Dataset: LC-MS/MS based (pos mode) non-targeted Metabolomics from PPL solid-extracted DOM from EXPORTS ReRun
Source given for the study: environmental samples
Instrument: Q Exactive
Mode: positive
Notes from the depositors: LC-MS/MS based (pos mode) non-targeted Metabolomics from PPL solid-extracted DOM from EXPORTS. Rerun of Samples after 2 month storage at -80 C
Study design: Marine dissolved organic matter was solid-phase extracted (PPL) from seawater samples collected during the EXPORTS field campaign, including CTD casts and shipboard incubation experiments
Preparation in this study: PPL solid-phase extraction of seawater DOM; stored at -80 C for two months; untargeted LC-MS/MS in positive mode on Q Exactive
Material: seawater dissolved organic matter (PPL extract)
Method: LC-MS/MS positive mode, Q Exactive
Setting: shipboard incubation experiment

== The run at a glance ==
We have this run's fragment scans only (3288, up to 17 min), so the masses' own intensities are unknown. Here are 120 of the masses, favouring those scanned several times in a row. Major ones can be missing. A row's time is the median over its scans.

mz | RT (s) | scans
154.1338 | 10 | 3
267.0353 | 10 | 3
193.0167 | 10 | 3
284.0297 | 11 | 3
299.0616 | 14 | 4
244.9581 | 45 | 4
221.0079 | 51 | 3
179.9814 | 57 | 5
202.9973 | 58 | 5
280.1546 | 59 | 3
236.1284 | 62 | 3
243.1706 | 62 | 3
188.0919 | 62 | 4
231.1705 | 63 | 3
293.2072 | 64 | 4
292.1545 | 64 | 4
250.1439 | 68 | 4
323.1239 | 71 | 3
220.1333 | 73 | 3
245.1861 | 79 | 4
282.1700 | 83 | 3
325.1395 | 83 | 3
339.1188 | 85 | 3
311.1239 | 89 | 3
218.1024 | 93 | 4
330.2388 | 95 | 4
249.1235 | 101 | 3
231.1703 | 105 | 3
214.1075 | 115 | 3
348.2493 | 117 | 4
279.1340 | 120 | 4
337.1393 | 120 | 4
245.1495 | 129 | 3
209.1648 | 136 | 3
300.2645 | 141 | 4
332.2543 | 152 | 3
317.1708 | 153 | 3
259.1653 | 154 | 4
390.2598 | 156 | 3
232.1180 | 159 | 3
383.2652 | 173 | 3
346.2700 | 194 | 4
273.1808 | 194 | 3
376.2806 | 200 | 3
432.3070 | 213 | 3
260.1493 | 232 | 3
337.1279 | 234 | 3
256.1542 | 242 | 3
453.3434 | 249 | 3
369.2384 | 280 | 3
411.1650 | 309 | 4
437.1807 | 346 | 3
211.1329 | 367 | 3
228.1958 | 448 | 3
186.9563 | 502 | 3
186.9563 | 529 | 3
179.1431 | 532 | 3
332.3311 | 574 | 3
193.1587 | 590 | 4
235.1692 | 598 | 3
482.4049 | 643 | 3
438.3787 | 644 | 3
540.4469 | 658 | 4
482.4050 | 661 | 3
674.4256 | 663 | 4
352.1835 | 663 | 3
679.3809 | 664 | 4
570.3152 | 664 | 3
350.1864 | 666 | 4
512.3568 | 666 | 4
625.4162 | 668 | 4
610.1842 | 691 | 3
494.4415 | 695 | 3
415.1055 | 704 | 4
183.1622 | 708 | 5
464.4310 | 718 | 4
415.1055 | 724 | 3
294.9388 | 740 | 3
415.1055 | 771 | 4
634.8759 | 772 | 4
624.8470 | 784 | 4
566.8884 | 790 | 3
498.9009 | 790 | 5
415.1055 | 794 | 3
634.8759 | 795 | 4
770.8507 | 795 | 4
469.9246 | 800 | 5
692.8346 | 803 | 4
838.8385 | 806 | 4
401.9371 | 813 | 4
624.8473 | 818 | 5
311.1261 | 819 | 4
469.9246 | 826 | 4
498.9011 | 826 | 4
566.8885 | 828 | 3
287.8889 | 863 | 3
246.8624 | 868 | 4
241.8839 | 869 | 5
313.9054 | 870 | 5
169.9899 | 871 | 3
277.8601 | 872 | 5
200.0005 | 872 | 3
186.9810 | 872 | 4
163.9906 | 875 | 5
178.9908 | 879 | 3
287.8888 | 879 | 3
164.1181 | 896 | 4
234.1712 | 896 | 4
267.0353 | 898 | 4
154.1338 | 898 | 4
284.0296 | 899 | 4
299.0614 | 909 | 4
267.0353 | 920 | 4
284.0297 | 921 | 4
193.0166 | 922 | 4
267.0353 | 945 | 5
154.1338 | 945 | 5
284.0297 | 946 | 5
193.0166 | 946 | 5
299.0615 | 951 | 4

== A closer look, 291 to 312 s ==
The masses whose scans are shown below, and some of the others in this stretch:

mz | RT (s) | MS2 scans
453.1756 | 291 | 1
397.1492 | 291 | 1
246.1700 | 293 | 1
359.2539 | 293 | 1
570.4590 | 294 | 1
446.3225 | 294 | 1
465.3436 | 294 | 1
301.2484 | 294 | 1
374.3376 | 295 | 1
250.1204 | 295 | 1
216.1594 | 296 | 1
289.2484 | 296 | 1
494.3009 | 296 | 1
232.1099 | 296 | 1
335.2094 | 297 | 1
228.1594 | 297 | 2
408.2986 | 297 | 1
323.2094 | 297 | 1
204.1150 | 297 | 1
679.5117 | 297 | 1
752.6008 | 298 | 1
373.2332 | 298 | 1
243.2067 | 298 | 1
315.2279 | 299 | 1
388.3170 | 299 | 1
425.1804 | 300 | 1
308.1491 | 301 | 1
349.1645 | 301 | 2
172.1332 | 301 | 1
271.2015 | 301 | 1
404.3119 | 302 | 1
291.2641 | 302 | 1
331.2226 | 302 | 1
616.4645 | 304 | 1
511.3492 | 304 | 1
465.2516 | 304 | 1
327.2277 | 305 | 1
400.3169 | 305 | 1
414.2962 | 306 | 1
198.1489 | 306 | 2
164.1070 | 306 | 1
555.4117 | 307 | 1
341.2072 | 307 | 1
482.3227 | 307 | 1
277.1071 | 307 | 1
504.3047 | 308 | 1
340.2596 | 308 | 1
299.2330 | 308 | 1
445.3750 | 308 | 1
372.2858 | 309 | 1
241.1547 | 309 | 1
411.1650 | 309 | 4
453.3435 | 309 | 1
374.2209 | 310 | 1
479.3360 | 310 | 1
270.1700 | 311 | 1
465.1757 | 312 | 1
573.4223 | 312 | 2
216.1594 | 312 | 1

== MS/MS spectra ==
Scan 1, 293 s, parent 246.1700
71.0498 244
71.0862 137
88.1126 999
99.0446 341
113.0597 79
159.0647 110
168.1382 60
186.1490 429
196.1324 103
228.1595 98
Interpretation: Ion formula C12H24NO4+; adduct and structure open.
Peaks: 228.1595 = C12H22NO3+ | 186.1490 = C10H20NO2+ | 168.1382 = C10H18NO+ | 159.0647 = C7H11O4+ | 113.0597 = C6H9O2+ | 99.0446 = C5H7O2+ | 88.1126 = C5H14N+ | 71.0862 = C5H11+ | 71.0498 = C4H7O+

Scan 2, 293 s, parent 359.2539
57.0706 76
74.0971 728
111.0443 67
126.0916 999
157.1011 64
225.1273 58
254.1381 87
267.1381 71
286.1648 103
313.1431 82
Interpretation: C18H35N2O5+; most likely C18H34N2O5 as [M+H]+. No structure assigned. Likely class: Fatty Acyls. This scan alone may not settle the call.
Peaks: 286.1648 = C14H24NO5+ | 157.1011 = C12H13+ | 126.0916 = C7H12NO+ | 111.0443 = C6H7O2+ | 74.0971 = C4H12N+ | 57.0706 = C4H9+

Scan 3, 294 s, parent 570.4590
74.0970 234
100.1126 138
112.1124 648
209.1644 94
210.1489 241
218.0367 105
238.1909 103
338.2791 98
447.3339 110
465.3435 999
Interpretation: Low-mass fragments fit 112.1124 C7H14N+, 100.1126 C6H14N+, 74.0970 C4H12N+. No formula scored well. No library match.

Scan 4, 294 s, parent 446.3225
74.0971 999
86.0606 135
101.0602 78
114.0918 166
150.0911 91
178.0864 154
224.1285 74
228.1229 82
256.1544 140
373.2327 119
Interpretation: Ion formula C22H44N3O6+; adduct and structure open. This ion alone may not settle the call.
Peaks: 256.1544 = C13H22NO4+ | 228.1229 = C11H18NO4+ | 224.1285 = C12H18NO3+ | 178.0864 = C10H12NO2+ | 150.0911 = C9H12NO+ | 114.0918 = C6H12NO+ | 101.0602 = C5H9O2+ | 86.0606 = C4H8NO+ | 74.0971 = C4H12N+

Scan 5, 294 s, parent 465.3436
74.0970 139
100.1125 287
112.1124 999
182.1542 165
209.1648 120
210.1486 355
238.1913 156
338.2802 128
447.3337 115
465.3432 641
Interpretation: Ion formula C25H45N4O4+; adduct and structure open.
Peaks: 465.3432 = C25H45N4O4+ (precursor) | 447.3337 = C25H43N4O3+ | 338.2802 = C19H36N3O2+ | 238.1913 = C13H24N3O+ | 210.1486 = C12H20NO2+ | 209.1648 = C12H21N2O+ | 182.1542 = C11H20NO+ | 112.1124 = C7H14N+ | 100.1125 = C6H14N+ | 74.0970 = C4H12N+

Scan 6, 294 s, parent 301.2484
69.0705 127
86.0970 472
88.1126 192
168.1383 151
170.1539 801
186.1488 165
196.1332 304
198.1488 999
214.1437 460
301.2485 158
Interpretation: Ion formula C16H33N2O3+; adduct and structure open. Likely class: Fatty Acyls.
Peaks: 301.2485 = C16H33N2O3+ (precursor) | 214.1437 = C11H20NO3+ | 198.1488 = C11H20NO2+ | 186.1488 = C10H20NO2+ | 170.1539 = C10H20NO+ | 168.1383 = C10H18NO+ | 88.1126 = C5H14N+ | 86.0970 = C5H12N+ | 69.0705 = C5H9+

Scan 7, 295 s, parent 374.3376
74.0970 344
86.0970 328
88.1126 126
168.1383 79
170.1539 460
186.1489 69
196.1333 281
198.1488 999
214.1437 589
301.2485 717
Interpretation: Low-mass fragments fit 170.1539 C10H20NO+, 168.1383 C10H18NO+, 88.1126 C5H14N+, 86.0970 C5H12N+, 74.0970 C4H12N+. Tentative formulas, best first: C20H44N3O3+ 0.16. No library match.

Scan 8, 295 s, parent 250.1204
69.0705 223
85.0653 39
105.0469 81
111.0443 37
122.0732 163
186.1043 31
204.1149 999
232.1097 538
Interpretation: C11H21ClNO3+; most likely C11H20ClNO3 as [M+H]+. No structure assigned. Likely class: Fatty Acyls.
Structure candidates for C11H20ClNO3 [M+H]+, most likely first: O=C(O)CCCCC(=O)NCCCCCCl (in silico), p=0.21 | not listed, p=0.79
Peaks: 232.1097 = C11H19ClNO2+ | 204.1149 = C10H19ClNO+ | 122.0732 = C5H13ClN+ | 105.0469 = C5H10Cl+ | 69.0705 = C5H9+

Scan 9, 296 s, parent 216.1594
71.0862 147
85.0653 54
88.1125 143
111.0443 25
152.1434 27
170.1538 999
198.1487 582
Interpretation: C11H22NO3+; most likely C11H21NO3 as [M+H]+. No structure assigned. Likely class: Fatty Acyls.
Structure candidates for C11H21NO3 [M+H]+, most likely first: 6-oxo-6-(pentylamino)hexanoic acid, CCCCCNC(=O)CCCCC(=O)O, p=0.39 | 6-(3-methylbutylamino)-6-oxohexanoic acid, CC(C)CCNC(=O)CCCCC(=O)O, p=0.19 | 6-(2-methylbutylamino)-6-oxohexanoic acid, CCC(C)CNC(=O)CCCCC(=O)O, p=0.09 | not listed, p=0.33
Peaks: 198.1487 = C11H20NO2+ | 170.1538 = C10H20NO+ | 88.1125 = C5H14N+ | 85.0653 = C5H9O+ | 71.0862 = C5H11+

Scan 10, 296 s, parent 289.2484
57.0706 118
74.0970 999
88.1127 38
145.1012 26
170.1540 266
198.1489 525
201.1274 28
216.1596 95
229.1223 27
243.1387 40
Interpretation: Best ion formula, uncertain: C15H33N2O3+.
Peaks: 216.1596 = C11H22NO3+ | 170.1540 = C10H20NO+ | 74.0970 = C4H12N+ | 57.0706 = C4H9+

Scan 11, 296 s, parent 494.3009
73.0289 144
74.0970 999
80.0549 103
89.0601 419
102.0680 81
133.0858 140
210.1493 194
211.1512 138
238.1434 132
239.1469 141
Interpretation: Low-mass fragments fit 133.0858 C6H13O3+, 89.0601 C4H9O2+, 74.0970 C4H12N+, 73.0289 C3H5O2+. No formula scored well. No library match.

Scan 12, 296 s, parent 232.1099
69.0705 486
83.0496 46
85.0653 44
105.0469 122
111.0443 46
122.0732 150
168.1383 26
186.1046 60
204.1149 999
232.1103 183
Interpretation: Appears at about the same time as scan 8, and the two masses fit one molecule, C11H20ClNO3, as [M+H]+ there and [M+H-H2O]+ here. So this ion is probably C11H19ClNO2+.
Peaks: 232.1103 = C11H19ClNO2+ (precursor) | 204.1149 = C10H19ClNO+ | 186.1046 = C10H17ClN+ | 122.0732 = C5H13ClN+ | 111.0443 = C6H7O2+ | 105.0469 = C5H10Cl+ | 85.0653 = C5H9O+ | 83.0496 = C5H7O+ | 69.0705 = C5H9+

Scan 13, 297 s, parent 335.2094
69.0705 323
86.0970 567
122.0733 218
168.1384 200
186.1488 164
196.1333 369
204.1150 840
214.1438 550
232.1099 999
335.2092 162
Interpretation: Probably not a sample metabolite as such: calcium adduct ion, CaC13H33N3O4+.

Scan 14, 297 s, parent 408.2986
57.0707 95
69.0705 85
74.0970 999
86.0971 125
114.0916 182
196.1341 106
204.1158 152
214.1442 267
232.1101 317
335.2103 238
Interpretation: Low-mass fragments fit 114.0916 C6H12NO+, 86.0971 C5H12N+, 74.0970 C4H12N+, 69.0705 C5H9+. No formula scored well. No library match.

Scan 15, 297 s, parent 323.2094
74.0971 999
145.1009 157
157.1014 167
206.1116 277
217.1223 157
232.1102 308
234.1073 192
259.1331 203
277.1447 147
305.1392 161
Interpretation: Low-mass fragments fit 157.1014 C12H13+, 74.0971 C4H12N+. No formula scored well. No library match.

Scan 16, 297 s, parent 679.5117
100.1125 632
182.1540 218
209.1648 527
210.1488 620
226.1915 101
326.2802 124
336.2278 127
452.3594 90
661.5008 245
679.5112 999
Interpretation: [M+H]+ of C36H66N6O6; a weak lead is O=C1CCCCC(=O)NCCCCCCNC(=O)CCCCC(=O)NCCCCCCNC(=O)CCCCC(=O)NCCCCCCN1 or something close to it. Likely class: Lactams.
Structure candidates for C36H66N6O6 [M+H]+, most likely first: O=C1CCCCC(=O)NCCCCCCNC(=O)CCCCC(=O)NCCCCCCNC(=O)CCCCC(=O)NCCCCCCN1, p=0.35 | not listed, p=0.65
Peaks: 679.5112 = C36H67N6O6+ (precursor) | 661.5008 = C36H65N6O5+ | 452.3594 = C24H46N5O3+ | 336.2278 = C16H28N6O2+• | 326.2802 = C18H36N3O2+ | 226.1915 = C12H24N3O+ | 210.1488 = C12H20NO2+ | 209.1648 = C12H21N2O+ | 182.1540 = C11H20NO+ | 100.1125 = C6H14N+

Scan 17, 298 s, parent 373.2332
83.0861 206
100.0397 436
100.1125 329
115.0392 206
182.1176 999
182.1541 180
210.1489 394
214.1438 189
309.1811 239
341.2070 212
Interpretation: [M+H]+ of C18H32N2O6; a weak lead is COC(=O)CCCC(=O)NCCCCCCNC(=O)CCCC(=O)OC or something close to it. Likely class: Fatty Acyls.
Peaks: 341.2070 = C17H29N2O5+ | 309.1811 = C16H25N2O4+ | 214.1438 = C11H20NO3+ | 210.1489 = C12H20NO2+ | 182.1541 = C11H20NO+ | 182.1176 = C10H16NO2+ | 115.0392 = C5H7O3+ | 100.1125 = C6H14N+ | 100.0397 = C4H6NO2+ | 83.0861 = C6H11+

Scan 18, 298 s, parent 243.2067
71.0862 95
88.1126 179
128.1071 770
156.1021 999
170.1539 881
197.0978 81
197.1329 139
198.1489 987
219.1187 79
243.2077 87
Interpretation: C13H27N2O2+; most likely C13H26N2O2 as [M+H]+. No structure assigned. Likely class: Fatty Acyls.
Peaks: 243.2077 = C13H27N2O2+ (precursor) | 198.1489 = C11H20NO2+ | 170.1539 = C10H20NO+ | 156.1021 = C8H14NO2+ | 128.1071 = C7H14NO+ | 88.1126 = C5H14N+ | 71.0862 = C5H11+

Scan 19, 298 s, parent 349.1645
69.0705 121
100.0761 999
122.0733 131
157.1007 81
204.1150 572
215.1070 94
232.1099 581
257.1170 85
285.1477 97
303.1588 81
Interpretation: C19H25O6+; most likely C19H24O6 as [M+H]+. No structure assigned.
Peaks: 257.1170 = C16H17O3+ | 232.1099 = C14H16O3+• | 215.1070 = C14H15O2+ | 204.1150 = C13H16O2+• | 157.1007 = C12H13+ | 122.0733 = C8H10O+• | 69.0705 = C5H9+

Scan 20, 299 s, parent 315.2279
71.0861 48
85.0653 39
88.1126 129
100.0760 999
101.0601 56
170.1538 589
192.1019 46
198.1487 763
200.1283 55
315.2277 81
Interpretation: C16H31N2O4+; most likely C16H30N2O4 as [M+H]+. No structure assigned.
Structure candidates for C16H30N2O4 [M+H]+, most likely first: CCCCCNC(=O)CCCCC(=O)NCCCCC(=O)O (in silico), p=0.11 | not listed, p=0.89
Peaks: 315.2277 = C16H31N2O4+ (precursor) | 200.1283 = C10H18NO3+ | 198.1487 = C11H20NO2+ | 170.1538 = C10H20NO+ | 101.0601 = C5H9O2+ | 100.0760 = C5H10NO+ | 88.1126 = C5H14N+ | 71.0861 = C5H11+

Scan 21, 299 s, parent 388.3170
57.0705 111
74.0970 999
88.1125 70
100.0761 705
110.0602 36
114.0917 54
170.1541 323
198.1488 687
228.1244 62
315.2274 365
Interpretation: Best ion formula, uncertain: C20H42N3O4+.
Peaks: 198.1488 = C11H20NO2+ | 170.1541 = C10H20NO+ | 114.0917 = C6H12NO+ | 100.0761 = C5H10NO+ | 88.1125 = C5H14N+ | 74.0970 = C4H12N+ | 57.0705 = C4H9+

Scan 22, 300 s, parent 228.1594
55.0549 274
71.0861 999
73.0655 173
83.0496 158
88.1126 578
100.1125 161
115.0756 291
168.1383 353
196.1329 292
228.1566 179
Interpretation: Ion formula C12H22NO3+; adduct and structure open.
Peaks: 196.1329 = C11H18NO2+ | 168.1383 = C10H18NO+ | 115.0756 = C6H11O2+ | 100.1125 = C6H14N+ | 88.1126 = C5H14N+ | 83.0496 = C5H7O+ | 73.0655 = C4H9O+ | 71.0861 = C5H11+ | 55.0549 = C4H7+

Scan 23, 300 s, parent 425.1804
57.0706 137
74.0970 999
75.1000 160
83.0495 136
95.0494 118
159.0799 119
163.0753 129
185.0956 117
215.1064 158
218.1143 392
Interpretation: Best ion formula, uncertain: C21H29O9+.

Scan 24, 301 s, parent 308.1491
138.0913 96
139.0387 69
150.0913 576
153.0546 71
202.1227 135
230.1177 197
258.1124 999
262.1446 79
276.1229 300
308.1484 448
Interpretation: C16H22NO5+; most likely C16H21NO5 as [M+H]+. No structure assigned.
Peaks: 308.1484 = C16H22NO5+ (precursor) | 276.1229 = C15H18NO4+ | 262.1446 = C15H20NO3+ | 258.1124 = C15H16NO3+ | 230.1177 = C14H16NO2+ | 202.1227 = C13H16NO+ | 153.0546 = C8H9O3+ | 150.0913 = C9H12NO+ | 139.0387 = C7H7O3+ | 138.0913 = C8H12NO+

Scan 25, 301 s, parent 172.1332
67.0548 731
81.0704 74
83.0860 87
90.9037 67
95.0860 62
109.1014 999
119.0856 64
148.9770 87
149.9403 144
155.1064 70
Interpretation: Ion formula C9H18NO2+; adduct and structure open.
Peaks: 155.1064 = C9H15O2+ | 119.0856 = C9H11+ | 109.1014 = C8H13+ | 95.0860 = C7H11+ | 83.0860 = C6H11+ | 81.0704 = C6H9+ | 67.0548 = C5H7+

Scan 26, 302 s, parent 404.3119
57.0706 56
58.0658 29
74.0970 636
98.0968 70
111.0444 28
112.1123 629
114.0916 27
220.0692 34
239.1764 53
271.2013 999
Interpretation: Low-mass fragments fit 112.1123 C7H14N+, 98.0968 C6H12N+, 74.0970 C4H12N+. No formula scored well. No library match.

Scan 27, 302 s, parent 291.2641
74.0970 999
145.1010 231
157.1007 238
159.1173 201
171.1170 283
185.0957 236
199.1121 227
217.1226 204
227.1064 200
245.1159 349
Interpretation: Low-mass fragments fit 74.0970 C4H12N+. No formula scored well. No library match.

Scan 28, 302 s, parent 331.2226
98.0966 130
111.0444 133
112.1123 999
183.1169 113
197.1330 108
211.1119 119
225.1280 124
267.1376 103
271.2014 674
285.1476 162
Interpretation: Losses from the precursor: C2H4O2 to 271.2014. Low-mass fragments fit 112.1123 C7H14N+, 111.0444 C6H7O2+, 98.0966 C6H12N+. No formula scored well. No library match.

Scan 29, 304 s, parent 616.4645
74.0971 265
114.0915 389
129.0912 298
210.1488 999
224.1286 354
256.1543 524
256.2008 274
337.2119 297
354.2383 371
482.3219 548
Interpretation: Low-mass fragments fit 129.0912 C7H13O2+, 114.0915 C6H12NO+, 74.0971 C4H12N+. No formula scored well. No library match.

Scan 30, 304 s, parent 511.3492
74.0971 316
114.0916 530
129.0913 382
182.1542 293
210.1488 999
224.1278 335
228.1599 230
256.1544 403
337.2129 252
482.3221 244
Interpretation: Low-mass fragments fit 129.0913 C7H13O2+, 114.0916 C6H12NO+, 74.0971 C4H12N+. Tentative formulas, best first: C26H47N4O6+ 0.17. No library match.

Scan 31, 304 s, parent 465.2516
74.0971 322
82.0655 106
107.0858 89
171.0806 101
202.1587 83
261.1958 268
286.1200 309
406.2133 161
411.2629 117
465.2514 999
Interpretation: Low-mass fragments fit 171.0806 C12H11O+, 107.0858 C8H11+, 82.0655 C5H8N+, 74.0971 C4H12N+. No formula scored well. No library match.

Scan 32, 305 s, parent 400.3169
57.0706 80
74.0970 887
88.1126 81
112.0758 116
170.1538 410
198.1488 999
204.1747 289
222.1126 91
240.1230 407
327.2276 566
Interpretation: Low-mass fragments fit 112.0758 C6H10NO+, 88.1126 C5H14N+, 74.0970 C4H12N+. No formula scored well. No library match.

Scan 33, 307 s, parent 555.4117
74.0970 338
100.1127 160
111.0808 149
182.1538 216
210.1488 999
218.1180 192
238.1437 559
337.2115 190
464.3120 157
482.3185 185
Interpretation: Best ion formula, uncertain: C29H55N4O6+. This ion alone may not settle the call.
Peaks: 238.1437 = C13H20NO3+ | 218.1180 = C13H16NO2+ | 210.1488 = C12H20NO2+ | 182.1538 = C11H20NO+ | 111.0808 = C7H11O+ | 100.1127 = C6H14N+ | 74.0970 = C4H12N+

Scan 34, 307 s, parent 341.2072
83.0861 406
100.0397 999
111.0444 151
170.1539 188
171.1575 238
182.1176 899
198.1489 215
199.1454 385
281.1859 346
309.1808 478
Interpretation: C17H29N2O5+; most likely C17H28N2O5 as [M+H]+. No structure assigned.
Peaks: 309.1808 = C16H25N2O4+ | 281.1859 = C15H25N2O3+ | 199.1454 = C10H19N2O2+ | 198.1489 = C11H20NO2+ | 182.1176 = C10H16NO2+ | 170.1539 = C10H20NO+ | 111.0444 = C6H7O2+ | 100.0397 = C4H6NO2+ | 83.0861 = C6H11+

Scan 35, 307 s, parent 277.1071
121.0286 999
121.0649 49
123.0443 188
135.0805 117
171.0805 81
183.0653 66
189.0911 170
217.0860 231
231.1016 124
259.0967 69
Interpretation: C15H17O5+; most likely C15H16O5 as [M+H]+. No structure assigned.
Peaks: 259.0967 = C15H15O4+ | 231.1016 = C14H15O3+ | 217.0860 = C13H13O3+ | 189.0911 = C12H13O2+ | 183.0653 = C9H11O4+ | 171.0805 = C12H11O+ | 135.0805 = C9H11O+ | 123.0443 = C7H7O2+ | 121.0649 = C8H9O+ | 121.0286 = C7H5O2+

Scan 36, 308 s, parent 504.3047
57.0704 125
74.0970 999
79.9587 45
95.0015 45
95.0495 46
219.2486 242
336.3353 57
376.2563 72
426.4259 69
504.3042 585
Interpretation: Best ion formula, uncertain: C25H43N3NaO6+. This ion alone may not settle the call.
Peaks: 504.3042 = C25H43N3NaO6+ (precursor) | 95.0495 = C6H7O+ | 74.0970 = C4H12N+ | 57.0704 = C4H9+

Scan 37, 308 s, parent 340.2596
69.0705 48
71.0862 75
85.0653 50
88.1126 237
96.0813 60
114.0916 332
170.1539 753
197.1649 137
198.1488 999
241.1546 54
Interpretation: Best ion formula, uncertain: C18H34N3O3+.
Peaks: 241.1546 = C12H21N2O3+ | 198.1488 = C11H20NO2+ | 197.1649 = C11H21N2O+ | 170.1539 = C10H20NO+ | 114.0916 = C6H12NO+ | 96.0813 = C6H10N+ | 88.1126 = C5H14N+ | 85.0653 = C5H9O+ | 71.0862 = C5H11+ | 69.0705 = C5H9+

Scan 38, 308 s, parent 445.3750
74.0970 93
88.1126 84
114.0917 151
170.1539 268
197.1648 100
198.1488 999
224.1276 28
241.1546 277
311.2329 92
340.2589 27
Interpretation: Low-mass fragments fit 170.1539 C10H20NO+, 114.0917 C6H12NO+, 88.1126 C5H14N+, 74.0970 C4H12N+. No formula scored well. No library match.

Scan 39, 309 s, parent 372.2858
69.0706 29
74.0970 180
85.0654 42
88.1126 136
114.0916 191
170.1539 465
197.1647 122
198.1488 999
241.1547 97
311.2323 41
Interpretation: Best ion formula, uncertain: C19H38N3O4+. Possibly formed in the source.
Peaks: 241.1547 = C12H21N2O3+ | 198.1488 = C11H20NO2+ | 197.1647 = C11H21N2O+ | 170.1539 = C10H20NO+ | 114.0916 = C6H12NO+ | 88.1126 = C5H14N+ | 85.0654 = C5H9O+ | 74.0970 = C4H12N+

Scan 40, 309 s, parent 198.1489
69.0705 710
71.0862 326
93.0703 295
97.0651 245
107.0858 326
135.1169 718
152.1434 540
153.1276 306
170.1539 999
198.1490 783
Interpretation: Ion formula C11H20NO2+; adduct and structure open.
Peaks: 198.1490 = C11H20NO2+ (precursor) | 170.1539 = C10H20NO+ | 153.1276 = C10H17O+ | 152.1434 = C10H18N+ | 135.1169 = C10H15+ | 107.0858 = C8H11+ | 97.0651 = C6H9O+ | 93.0703 = C7H9+ | 71.0862 = C5H11+ | 69.0705 = C5H9+

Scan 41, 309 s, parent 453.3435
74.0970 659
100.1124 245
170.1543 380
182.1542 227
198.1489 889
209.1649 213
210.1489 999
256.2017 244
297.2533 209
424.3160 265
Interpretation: C24H45N4O4+; most likely C24H44N4O4 as [M+H]+. No structure assigned. Likely class: Lactams.
Peaks: 256.2017 = C13H26N3O2+ | 210.1489 = C12H20NO2+ | 209.1649 = C12H21N2O+ | 198.1489 = C11H20NO2+ | 182.1542 = C11H20NO+ | 170.1543 = C10H20NO+ | 100.1124 = C6H14N+ | 74.0970 = C4H12N+

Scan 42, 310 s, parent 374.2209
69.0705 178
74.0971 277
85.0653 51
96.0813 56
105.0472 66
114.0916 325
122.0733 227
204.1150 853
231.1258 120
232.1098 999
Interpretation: Low-mass fragments fit 114.0916 C6H12NO+, 96.0813 C6H10N+, 85.0653 C5H9O+, 74.0971 C4H12N+, 69.0705 C5H9+. No formula scored well. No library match.

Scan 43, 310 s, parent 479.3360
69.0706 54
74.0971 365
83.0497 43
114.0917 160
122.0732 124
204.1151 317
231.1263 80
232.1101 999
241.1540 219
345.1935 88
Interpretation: Low-mass fragments fit 114.0917 C6H12NO+, 74.0971 C4H12N+. No formula scored well. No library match.

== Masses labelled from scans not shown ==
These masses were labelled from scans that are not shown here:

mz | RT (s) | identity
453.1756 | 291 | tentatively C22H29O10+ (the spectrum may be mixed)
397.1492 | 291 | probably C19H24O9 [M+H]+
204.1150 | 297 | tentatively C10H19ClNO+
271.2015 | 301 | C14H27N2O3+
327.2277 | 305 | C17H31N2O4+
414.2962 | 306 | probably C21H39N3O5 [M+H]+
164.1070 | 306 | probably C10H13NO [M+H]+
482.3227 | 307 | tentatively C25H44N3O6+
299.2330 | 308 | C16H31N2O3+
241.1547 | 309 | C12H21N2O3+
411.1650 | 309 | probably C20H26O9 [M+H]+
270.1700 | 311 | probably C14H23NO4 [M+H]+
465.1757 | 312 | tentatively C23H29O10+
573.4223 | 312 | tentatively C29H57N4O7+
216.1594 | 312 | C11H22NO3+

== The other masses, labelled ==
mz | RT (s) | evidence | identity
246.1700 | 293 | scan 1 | C12H24NO4+
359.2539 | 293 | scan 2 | probably C18H34N2O5 [M+H]+
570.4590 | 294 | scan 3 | unknown
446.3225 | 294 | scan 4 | probably C22H44N3O6+
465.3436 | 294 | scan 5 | C25H45N4O4+
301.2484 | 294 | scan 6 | C16H33N2O3+
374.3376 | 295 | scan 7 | unknown
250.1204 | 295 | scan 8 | probably C11H20ClNO3 [M+H]+
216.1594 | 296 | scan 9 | probably C11H21NO3 [M+H]+
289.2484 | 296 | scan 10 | tentatively C15H33N2O3+
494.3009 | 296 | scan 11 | unknown
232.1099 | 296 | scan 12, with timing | probably [M+H-H2O]+ of the molecule that gives 250.1204 (C11H20ClNO3)
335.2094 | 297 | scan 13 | probably a calcium adduct ion
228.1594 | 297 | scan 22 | C12H22NO3+
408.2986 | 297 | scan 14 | unknown
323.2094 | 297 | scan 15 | unknown
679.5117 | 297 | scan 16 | tentatively O=C1CCCCC(=O)NCCCCCCNC(=O)CCCCC(=O)NCCCCCCNC(=O)CCCCC(=O)NCCCCCCN1 or an isomer, C36H66N6O6 [M+H]+, usually a lab contaminant
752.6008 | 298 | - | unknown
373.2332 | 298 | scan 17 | tentatively COC(=O)CCCC(=O)NCCCCCCNC(=O)CCCC(=O)OC or an isomer, C18H32N2O6 [M+H]+, usually a lab contaminant
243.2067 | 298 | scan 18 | probably C13H26N2O2 [M+H]+
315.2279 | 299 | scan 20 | probably C16H30N2O4 [M+H]+
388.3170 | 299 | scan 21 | tentatively C20H42N3O4+
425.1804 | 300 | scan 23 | tentatively C21H29O9+
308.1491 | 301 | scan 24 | probably C16H21NO5 [M+H]+
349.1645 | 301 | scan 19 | probably C19H24O6 [M+H]+
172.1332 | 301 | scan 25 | C9H18NO2+
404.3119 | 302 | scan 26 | unknown
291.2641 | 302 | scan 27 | unknown
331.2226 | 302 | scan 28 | unknown
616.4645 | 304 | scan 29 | unknown
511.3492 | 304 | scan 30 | unknown
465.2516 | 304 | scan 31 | unknown
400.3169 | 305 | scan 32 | unknown
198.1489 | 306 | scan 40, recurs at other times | C11H20NO2+ (perhaps background, or a peak's tail)
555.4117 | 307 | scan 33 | tentatively C29H55N4O6+
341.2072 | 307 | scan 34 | probably C17H28N2O5 [M+H]+
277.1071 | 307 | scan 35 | probably C15H16O5 [M+H]+
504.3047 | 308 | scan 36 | tentatively C25H43N3NaO6+
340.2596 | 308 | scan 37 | tentatively C18H34N3O3+
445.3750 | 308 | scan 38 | unknown
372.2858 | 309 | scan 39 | tentatively C19H38N3O4+
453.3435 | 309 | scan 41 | probably C24H44N4O4 [M+H]+
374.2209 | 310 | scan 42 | unknown
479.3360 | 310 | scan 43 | unknown

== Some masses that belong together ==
- At 295 s, 2 masses probably come from one molecule, C11H20ClNO3: 250.1204 [M+H]+ and 232.1099 [M+H-H2O]+.